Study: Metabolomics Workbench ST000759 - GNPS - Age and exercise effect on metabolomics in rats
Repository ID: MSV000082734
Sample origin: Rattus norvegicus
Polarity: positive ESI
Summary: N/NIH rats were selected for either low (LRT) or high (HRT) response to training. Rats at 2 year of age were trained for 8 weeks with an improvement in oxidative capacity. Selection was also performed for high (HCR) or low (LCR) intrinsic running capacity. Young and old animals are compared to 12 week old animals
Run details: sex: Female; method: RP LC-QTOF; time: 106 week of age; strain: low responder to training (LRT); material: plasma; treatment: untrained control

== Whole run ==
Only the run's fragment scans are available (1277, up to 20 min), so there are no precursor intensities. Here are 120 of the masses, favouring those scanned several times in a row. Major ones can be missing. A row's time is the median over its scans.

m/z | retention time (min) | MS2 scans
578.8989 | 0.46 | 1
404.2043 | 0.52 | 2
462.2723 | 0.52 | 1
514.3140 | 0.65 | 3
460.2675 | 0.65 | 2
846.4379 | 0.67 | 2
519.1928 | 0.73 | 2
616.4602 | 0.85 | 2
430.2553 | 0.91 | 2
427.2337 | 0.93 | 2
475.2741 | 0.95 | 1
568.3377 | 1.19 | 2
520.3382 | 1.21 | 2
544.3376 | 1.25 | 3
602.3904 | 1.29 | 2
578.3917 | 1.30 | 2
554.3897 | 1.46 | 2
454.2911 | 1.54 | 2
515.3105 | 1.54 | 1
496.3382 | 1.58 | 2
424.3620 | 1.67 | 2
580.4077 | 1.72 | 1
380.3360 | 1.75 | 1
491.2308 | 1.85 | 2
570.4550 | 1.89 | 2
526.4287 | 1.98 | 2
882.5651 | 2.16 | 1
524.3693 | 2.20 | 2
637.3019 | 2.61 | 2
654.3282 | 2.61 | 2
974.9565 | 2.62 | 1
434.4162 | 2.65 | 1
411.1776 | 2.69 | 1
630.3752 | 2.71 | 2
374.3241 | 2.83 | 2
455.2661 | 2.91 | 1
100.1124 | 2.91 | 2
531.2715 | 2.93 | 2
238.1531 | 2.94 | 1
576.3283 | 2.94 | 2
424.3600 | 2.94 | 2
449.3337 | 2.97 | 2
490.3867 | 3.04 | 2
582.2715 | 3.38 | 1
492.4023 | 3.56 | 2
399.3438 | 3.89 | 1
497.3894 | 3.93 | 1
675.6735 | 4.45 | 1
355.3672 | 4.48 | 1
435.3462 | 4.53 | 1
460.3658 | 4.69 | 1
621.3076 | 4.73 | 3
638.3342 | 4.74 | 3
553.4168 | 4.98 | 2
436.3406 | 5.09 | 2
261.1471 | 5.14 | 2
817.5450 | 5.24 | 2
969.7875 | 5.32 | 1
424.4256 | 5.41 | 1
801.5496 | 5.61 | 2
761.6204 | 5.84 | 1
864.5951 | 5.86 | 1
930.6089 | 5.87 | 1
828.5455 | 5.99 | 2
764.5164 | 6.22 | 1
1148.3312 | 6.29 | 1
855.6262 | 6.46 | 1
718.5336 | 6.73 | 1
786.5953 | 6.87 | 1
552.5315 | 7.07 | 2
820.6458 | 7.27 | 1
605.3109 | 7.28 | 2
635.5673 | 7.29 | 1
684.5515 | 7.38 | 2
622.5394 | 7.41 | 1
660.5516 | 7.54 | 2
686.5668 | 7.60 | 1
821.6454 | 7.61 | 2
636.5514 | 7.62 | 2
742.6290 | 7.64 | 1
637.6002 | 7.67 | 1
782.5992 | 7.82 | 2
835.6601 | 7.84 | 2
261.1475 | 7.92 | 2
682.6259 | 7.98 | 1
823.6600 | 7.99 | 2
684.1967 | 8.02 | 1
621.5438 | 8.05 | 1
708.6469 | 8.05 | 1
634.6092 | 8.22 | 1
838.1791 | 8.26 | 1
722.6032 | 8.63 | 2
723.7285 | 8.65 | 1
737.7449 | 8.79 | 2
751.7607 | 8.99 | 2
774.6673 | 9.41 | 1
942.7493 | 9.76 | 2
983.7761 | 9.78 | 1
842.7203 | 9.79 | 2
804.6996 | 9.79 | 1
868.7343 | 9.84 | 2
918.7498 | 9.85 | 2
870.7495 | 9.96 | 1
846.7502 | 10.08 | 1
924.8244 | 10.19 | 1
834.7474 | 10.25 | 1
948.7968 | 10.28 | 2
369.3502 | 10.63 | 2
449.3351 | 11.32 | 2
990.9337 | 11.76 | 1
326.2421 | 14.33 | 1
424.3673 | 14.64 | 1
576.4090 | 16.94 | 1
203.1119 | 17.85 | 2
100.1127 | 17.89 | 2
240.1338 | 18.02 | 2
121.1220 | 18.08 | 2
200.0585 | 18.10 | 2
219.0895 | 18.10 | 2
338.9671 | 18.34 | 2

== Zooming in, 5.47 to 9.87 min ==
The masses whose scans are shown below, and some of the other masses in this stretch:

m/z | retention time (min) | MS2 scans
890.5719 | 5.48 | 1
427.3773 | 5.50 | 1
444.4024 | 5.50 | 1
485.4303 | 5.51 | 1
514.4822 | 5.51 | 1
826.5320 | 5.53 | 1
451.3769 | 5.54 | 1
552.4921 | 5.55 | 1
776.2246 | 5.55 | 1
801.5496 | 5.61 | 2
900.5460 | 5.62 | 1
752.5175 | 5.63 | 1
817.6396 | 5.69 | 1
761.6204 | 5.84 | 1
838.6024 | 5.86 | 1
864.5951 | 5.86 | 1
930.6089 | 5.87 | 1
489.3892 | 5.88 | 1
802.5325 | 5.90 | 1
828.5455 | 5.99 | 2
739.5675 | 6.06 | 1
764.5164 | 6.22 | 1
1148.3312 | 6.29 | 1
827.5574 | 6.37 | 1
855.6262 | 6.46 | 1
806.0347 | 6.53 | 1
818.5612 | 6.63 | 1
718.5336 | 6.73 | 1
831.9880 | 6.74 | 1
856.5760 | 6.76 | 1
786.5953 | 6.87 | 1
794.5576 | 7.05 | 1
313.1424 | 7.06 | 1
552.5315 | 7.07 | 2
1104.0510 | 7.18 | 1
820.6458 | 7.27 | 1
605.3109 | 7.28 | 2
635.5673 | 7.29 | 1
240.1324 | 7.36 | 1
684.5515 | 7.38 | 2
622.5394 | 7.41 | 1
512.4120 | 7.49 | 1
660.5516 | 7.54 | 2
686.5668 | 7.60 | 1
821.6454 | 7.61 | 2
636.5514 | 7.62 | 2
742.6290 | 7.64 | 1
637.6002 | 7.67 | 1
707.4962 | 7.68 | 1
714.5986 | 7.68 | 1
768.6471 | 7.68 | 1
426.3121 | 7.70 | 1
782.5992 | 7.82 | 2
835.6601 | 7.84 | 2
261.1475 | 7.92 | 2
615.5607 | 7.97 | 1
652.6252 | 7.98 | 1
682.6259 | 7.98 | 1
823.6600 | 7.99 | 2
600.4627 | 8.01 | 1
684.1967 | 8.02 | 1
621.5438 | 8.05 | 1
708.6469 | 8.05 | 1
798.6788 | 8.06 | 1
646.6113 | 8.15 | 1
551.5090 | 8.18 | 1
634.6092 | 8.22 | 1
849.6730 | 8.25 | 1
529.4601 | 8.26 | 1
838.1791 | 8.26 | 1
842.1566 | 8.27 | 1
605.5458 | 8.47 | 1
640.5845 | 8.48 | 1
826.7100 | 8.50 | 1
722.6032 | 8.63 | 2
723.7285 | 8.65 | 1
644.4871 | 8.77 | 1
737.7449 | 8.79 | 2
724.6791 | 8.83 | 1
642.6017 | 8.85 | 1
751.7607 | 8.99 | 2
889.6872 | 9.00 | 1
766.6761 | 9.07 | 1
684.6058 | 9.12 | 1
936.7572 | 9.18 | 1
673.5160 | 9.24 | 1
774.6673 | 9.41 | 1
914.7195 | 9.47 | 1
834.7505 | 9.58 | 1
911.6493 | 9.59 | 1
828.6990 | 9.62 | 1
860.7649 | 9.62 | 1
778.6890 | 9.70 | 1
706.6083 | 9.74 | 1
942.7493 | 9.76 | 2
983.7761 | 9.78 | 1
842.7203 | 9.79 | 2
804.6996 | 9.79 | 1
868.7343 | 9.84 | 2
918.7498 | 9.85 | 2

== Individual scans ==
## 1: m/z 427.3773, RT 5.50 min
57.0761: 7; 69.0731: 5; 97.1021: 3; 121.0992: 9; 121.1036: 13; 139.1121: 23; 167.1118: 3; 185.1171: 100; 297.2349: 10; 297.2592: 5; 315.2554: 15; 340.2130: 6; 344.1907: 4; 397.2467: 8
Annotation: C26H51O4+; most likely C26H50O4 as [M+H]+. No structure assigned. Likely class: Fatty Acyls. A better scan would help confirm this.
Peak assignments:
- 315.2554: C18H35O4+
- 185.1171: C10H17O3+
- 139.1121: C9H15O+
Chance of each structure for C26H50O4 [M+H]+:
- bis (2ethylhexyl) sebacate, CCCCC(CC)COC(=O)CCCCCCCCC(=O)OCC(CC)CCCC: 6%
- Dioctyl sebacate, CCCCCCCCOC(=O)CCCCCCCCC(=O)OCCCCCCCC: 5%
- something else: 89%

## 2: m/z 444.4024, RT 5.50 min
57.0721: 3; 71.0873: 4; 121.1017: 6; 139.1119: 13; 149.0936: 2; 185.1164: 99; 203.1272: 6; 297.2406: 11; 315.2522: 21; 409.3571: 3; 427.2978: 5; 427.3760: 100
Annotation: Comes out with scan 1, and the two masses fit one molecule, C26H50O4, as [M+H]+ there and [M+NH4]+ here. The ion is then C26H54NO4+.
Peak assignments:
- 315.2522: C18H35O4+
- 203.1272: C10H19O4+
- 185.1164: C10H17O3+
- 139.1119: C9H15O+
- 121.1017: C9H13+

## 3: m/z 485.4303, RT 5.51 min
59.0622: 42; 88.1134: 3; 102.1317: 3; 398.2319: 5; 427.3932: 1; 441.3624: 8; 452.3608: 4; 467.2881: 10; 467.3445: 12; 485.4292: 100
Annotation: Ion formula probably C28H57N2O4+. Another ion of the same compound would help confirm this.

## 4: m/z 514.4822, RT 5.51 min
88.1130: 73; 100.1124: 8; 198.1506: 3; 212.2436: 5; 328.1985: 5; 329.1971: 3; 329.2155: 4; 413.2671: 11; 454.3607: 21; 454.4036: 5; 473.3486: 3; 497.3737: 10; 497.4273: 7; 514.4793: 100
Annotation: Candidate ion formulas, none certain: C31H64NO4+, score 0.28. Low-mass fragments fit 100.1124 C6H14N+, 88.1130 C5H14N+.

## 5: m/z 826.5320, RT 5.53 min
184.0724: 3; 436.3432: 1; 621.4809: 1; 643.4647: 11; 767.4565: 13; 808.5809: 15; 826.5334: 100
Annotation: Ion formula C46H78NNaO8P+; adduct and structure open. Another ion of the same compound would help confirm this.

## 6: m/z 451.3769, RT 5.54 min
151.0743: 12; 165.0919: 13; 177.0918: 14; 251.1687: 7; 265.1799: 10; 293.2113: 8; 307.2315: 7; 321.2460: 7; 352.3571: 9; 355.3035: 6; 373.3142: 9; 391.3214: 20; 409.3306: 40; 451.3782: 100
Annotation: Candidate ion formulas, none certain: C28H51O4+, score 0.53. The first would be C28H50O4 as [M+H]+. Under C28H51O4+: assigned ions: 409.3306 C25H45O4+, 391.3214 C25H43O3+, 293.2113 C18H29O3+, 265.1799 C16H25O3+, 177.0918 C11H13O2+, 165.0919 C10H13O2+.

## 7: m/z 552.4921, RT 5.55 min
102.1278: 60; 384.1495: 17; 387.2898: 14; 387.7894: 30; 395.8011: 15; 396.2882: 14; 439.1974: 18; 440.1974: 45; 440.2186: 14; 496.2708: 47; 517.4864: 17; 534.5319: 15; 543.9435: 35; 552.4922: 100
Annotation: Low-mass fragments fit 102.1278 C6H16N+.

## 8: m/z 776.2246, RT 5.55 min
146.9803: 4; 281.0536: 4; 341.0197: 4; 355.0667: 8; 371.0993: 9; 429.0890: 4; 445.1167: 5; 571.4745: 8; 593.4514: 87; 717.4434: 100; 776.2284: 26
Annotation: Reads as siloxane background ion. A better scan would help confirm this.

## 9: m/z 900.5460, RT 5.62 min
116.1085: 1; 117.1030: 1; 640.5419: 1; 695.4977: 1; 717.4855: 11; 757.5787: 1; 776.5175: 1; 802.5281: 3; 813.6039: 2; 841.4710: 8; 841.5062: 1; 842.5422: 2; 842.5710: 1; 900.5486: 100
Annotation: Tentatively the lipid PC 44:12 (C52H80NO8P, [M+Na]+).

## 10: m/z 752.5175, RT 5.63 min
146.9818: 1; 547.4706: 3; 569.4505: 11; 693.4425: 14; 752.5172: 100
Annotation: Ion formula C40H76NNaO8P+; adduct and structure open. Likely class: Glycerophospholipids.
Peak assignments:
- 752.5172: C40H76NNaO8P+ precursor
- 146.9818: C2H5NaO4P+

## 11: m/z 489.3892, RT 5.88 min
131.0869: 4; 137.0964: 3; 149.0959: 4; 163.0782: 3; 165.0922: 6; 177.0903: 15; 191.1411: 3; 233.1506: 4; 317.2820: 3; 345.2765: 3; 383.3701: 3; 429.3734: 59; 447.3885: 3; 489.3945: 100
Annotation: Precursor loses C2H4O2 to 429.3734. Low-mass fragments fit 165.0922 C10H13O2+.

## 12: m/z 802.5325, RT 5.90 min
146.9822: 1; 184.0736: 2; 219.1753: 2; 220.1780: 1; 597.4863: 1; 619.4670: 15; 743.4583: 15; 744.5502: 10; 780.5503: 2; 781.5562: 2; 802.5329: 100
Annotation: Ion formula probably C44H78NNaO8P+.

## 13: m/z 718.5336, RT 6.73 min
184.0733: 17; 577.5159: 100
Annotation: Ion formula C39H77NO8P+; adduct and structure open. A better scan would help confirm this.

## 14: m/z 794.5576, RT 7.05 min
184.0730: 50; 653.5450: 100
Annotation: Ion formula C45H81NO8P+; adduct and structure open. Likely class: Glycerophospholipids.
Peak assignments:
- 184.0730: C5H15NO4P+

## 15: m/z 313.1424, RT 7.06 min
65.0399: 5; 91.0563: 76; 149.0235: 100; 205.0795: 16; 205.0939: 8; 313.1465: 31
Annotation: [M+H]+ of C19H20O4; probably Benzyl butyl phthalate, CCCCOC(=O)c1ccccc1C(=O)OCc1ccccc1 or a near isomer. Likely class: Benzene and substituted derivatives. A better scan would help confirm this.
Peak assignments:
- 313.1465: C19H21O4+ precursor
- 149.0235: C8H5O3+

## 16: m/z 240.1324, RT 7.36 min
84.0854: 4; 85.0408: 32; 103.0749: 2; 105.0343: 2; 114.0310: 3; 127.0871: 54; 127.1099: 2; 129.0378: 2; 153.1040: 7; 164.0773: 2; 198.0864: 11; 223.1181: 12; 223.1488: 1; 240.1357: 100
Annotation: Ion formula probably C11H18N3O3+.
Peak assignments:
- 240.1357: C11H18N3O3+ precursor
- 198.0864: C8H12N3O3+ (C3H6 lost)
- 127.0871: C6H11N2O+
- 114.0310: C3H4N3O2+
- 85.0408: C3H5N2O+

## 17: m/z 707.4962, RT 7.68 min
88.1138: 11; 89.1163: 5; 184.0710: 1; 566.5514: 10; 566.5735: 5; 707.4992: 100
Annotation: Ion formula probably C43H72KO5+. Another ion of the same compound would help confirm this.

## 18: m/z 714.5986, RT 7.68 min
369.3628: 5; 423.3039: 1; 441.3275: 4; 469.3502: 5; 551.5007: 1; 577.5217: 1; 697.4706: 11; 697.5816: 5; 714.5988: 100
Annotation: Ion formula probably C43H81NNaO5+. Another ion of the same compound would help confirm this.

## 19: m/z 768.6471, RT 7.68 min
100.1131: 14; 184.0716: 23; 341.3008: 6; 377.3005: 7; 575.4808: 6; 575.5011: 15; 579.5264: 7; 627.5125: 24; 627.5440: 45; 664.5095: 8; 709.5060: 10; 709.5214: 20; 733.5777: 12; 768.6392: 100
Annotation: Low-mass fragments fit 100.1131 C6H14N+.

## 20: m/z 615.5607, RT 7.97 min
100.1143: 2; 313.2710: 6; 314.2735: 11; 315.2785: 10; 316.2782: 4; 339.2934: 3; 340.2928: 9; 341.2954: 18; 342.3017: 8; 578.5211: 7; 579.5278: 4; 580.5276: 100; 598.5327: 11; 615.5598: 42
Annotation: Candidate ion formulas, none certain: C36H75N2O5+, score 0.48. Precursor loses H2O + NH3 to 580.5276.

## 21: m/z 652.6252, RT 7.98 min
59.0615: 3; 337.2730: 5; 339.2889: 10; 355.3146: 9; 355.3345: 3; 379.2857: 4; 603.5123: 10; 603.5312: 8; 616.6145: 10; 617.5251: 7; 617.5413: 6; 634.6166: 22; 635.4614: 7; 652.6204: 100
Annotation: Precursor loses H2O to 634.6166. Low-mass fragments fit 59.0615 C2H7N2+.

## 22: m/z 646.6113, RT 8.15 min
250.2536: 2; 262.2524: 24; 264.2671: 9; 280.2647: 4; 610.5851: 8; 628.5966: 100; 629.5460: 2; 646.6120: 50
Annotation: Ion formula probably C42H80NO3+. A better scan would help confirm this.

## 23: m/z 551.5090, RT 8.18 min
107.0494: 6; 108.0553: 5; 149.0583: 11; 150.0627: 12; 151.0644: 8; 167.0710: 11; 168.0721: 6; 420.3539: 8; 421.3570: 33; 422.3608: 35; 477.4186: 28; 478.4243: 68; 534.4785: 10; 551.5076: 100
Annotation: Candidate ion formulas, none certain: C34H67N2O3+, score 0.22. Low-mass fragments fit 108.0553 C5H6N3+.

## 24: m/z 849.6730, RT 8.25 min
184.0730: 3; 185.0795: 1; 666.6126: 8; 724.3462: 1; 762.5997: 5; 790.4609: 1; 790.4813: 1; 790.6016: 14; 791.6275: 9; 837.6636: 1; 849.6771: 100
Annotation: Ion formula C48H95N2NaO6P+; adduct and structure open. Likely class: Sphingolipids.
Peak assignments:
- 849.6771: C48H95N2NaO6P+ precursor
- 791.6275: C46H89NaO6P+ (C2H6N2 lost)

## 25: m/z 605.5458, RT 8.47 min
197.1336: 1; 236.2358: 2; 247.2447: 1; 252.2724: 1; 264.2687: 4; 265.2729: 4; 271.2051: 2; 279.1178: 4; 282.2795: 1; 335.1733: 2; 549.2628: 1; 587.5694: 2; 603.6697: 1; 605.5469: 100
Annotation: Unassigned.

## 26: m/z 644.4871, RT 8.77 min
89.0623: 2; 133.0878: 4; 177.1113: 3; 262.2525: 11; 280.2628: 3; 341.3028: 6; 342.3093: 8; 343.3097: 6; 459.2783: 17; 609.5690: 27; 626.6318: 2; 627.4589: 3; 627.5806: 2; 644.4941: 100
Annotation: Ion formula probably C32H70NO11+. A better scan would help confirm this.

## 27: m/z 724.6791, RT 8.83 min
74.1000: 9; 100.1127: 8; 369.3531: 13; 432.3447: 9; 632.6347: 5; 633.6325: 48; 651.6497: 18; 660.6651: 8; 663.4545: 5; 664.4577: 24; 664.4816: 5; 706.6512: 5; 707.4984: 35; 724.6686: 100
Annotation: Precursor loses CH2O2 + H2O to 660.6651. Low-mass fragments fit 100.1127 C6H14N+.

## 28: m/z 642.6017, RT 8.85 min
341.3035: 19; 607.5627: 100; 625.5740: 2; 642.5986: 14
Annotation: Ion formula C39H80NO5+; adduct and structure open. A better scan would help confirm this.

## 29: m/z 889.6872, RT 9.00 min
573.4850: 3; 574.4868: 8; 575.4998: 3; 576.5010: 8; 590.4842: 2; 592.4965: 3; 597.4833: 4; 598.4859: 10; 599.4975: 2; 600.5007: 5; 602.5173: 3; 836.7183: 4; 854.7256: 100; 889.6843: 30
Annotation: Ion formula probably C55H94NaO7+. Another ion of the same compound would help confirm this.

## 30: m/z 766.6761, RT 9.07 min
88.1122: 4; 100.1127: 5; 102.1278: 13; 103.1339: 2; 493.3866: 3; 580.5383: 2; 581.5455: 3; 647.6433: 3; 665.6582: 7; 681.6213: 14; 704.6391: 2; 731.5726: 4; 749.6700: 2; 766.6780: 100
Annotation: Low-mass fragments fit 102.1278 C6H16N+, 100.1127 C6H14N+, 88.1122 C5H14N+.

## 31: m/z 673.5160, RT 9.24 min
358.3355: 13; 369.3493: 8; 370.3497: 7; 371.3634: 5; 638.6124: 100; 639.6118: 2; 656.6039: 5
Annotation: Reads as inorganic or metal-containing ion.

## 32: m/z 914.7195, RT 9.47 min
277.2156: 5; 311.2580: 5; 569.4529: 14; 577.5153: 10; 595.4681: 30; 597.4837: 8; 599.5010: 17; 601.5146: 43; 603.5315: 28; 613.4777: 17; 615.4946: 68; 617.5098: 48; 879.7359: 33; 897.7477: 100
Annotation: Lipid: TG 56:11 (C59H92O6, [M+NH4]+).
Peak assignments:
- 599.5010: C39H67O4+
- 311.2580: C19H35O3+
- 277.2156: C18H29O2+

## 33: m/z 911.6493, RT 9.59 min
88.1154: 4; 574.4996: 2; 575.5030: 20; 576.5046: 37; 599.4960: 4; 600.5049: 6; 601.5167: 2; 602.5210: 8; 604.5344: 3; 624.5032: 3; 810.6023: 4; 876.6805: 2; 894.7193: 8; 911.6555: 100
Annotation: Ion formula probably C57H92KO6+.
Peak assignments:
- 911.6555: C57H92KO6+ precursor
- 602.5210: C41H71K+•
- 601.5167: C39H69O4+
- 600.5049: C41H69K+•
- 599.4960: C41H68K+
- 576.5046: C39H69K+•
- 575.5030: C37H67O4+

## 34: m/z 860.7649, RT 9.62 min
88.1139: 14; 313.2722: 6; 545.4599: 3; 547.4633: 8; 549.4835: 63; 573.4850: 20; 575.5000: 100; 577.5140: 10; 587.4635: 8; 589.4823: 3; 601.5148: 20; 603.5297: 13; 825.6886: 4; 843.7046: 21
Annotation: Ion formula C54H102NO6+; adduct and structure open. A better scan would help confirm this.

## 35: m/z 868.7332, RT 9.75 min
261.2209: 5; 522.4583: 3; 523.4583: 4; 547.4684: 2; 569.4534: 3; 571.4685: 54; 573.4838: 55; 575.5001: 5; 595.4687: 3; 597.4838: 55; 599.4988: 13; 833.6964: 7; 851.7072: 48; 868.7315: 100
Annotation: Level 3: TG 52:6 | C55H94O6 | [M+NH4]+.
Peak assignments:
- 868.7315: C55H98NO6+ precursor
- 261.2209: C18H29O+

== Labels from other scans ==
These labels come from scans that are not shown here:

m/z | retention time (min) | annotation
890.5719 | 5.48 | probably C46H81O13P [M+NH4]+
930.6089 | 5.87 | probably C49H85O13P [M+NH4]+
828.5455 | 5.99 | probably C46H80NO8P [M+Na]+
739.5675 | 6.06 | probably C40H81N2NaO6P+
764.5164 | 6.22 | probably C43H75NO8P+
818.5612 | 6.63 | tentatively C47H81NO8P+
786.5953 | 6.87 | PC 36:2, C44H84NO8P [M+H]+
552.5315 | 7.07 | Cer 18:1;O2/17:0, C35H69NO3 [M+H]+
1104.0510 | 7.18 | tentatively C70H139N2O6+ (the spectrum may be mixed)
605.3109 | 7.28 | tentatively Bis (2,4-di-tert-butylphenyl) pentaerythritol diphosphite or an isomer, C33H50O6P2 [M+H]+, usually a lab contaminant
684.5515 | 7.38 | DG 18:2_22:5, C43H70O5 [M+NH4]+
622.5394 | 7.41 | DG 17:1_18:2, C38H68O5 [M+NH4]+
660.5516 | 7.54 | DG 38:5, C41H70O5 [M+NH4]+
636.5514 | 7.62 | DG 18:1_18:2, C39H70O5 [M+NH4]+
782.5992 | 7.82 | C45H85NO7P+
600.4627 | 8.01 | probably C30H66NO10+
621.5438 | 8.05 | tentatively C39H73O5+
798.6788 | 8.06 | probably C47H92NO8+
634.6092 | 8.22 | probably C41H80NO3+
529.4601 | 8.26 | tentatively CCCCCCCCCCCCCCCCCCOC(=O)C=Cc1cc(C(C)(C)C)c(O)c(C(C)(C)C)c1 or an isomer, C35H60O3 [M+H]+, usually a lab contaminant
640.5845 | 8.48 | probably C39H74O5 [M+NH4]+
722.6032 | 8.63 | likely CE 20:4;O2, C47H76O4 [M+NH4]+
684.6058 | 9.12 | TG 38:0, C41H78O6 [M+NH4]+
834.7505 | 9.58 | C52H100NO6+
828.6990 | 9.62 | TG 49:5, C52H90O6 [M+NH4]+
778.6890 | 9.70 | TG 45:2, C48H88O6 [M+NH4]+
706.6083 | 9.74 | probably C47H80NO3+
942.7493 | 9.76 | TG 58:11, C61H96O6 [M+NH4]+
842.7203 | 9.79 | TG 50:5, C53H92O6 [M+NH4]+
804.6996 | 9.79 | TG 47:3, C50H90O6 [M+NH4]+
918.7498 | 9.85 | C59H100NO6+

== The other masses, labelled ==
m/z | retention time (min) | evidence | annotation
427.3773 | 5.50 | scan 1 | probably C26H50O4 [M+H]+
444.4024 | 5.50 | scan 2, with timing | probably [M+NH4]+ of the molecule that gives 427.3773 (C26H50O4)
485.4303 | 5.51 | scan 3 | tentatively C28H57N2O4+
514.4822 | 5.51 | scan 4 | unknown
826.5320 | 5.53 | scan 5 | probably C46H78NNaO8P+
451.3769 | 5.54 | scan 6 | unknown
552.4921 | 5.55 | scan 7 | unknown
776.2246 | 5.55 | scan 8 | probably a siloxane background ion
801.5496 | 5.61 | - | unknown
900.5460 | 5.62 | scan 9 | tentatively PC 44:12, C52H80NO8P [M+Na]+
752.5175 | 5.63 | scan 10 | C40H76NNaO8P+
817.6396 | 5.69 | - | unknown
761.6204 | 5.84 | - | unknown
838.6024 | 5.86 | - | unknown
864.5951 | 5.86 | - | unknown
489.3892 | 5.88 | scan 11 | unknown
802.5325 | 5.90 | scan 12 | tentatively C44H78NNaO8P+
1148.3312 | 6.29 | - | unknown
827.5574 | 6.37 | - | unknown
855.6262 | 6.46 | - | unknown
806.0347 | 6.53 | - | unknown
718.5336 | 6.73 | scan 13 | probably C39H77NO8P+
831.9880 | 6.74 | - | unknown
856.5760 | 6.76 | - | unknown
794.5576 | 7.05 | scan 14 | C45H81NO8P+
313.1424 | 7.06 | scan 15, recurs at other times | likely Benzyl butyl phthalate or an isomer, C19H20O4 [M+H]+, usually a lab contaminant (perhaps background, or a peak's tail)
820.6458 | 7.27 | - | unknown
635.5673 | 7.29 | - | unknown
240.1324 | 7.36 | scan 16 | tentatively C11H18N3O3+
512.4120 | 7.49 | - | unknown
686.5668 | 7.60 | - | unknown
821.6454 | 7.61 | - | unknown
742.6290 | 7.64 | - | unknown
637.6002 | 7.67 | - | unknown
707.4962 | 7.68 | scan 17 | tentatively C43H72KO5+
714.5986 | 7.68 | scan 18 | tentatively C43H81NNaO5+
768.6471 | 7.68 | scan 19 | unknown
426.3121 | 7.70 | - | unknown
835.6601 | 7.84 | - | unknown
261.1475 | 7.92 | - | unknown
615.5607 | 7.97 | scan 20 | unknown
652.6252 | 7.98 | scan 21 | unknown
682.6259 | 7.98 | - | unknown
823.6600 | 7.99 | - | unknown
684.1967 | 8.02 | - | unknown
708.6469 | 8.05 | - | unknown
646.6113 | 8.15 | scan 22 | tentatively C42H80NO3+
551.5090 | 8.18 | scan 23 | unknown
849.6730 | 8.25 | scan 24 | C48H95N2NaO6P+
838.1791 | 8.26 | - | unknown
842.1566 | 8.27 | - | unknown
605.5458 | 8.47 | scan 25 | unknown
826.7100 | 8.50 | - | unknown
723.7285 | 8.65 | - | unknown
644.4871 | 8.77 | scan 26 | tentatively C32H70NO11+
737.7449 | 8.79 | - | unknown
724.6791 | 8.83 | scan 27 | unknown
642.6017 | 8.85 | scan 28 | probably C39H80NO5+
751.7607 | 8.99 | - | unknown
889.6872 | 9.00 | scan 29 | tentatively C55H94NaO7+
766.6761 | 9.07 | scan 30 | unknown
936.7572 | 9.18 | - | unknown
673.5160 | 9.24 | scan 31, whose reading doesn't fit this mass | unknown
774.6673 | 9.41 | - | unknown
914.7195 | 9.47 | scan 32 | TG 56:11, C59H92O6 [M+NH4]+
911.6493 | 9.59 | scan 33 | tentatively C57H92KO6+
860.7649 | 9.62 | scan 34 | probably C54H102NO6+
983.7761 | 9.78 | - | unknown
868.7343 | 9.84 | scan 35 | TG 52:6, C55H94O6 [M+NH4]+

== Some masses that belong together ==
- At 5.50 min, 2 masses probably come from one molecule, C26H50O4: 427.3773 [M+H]+ and 444.4024 [M+NH4]+.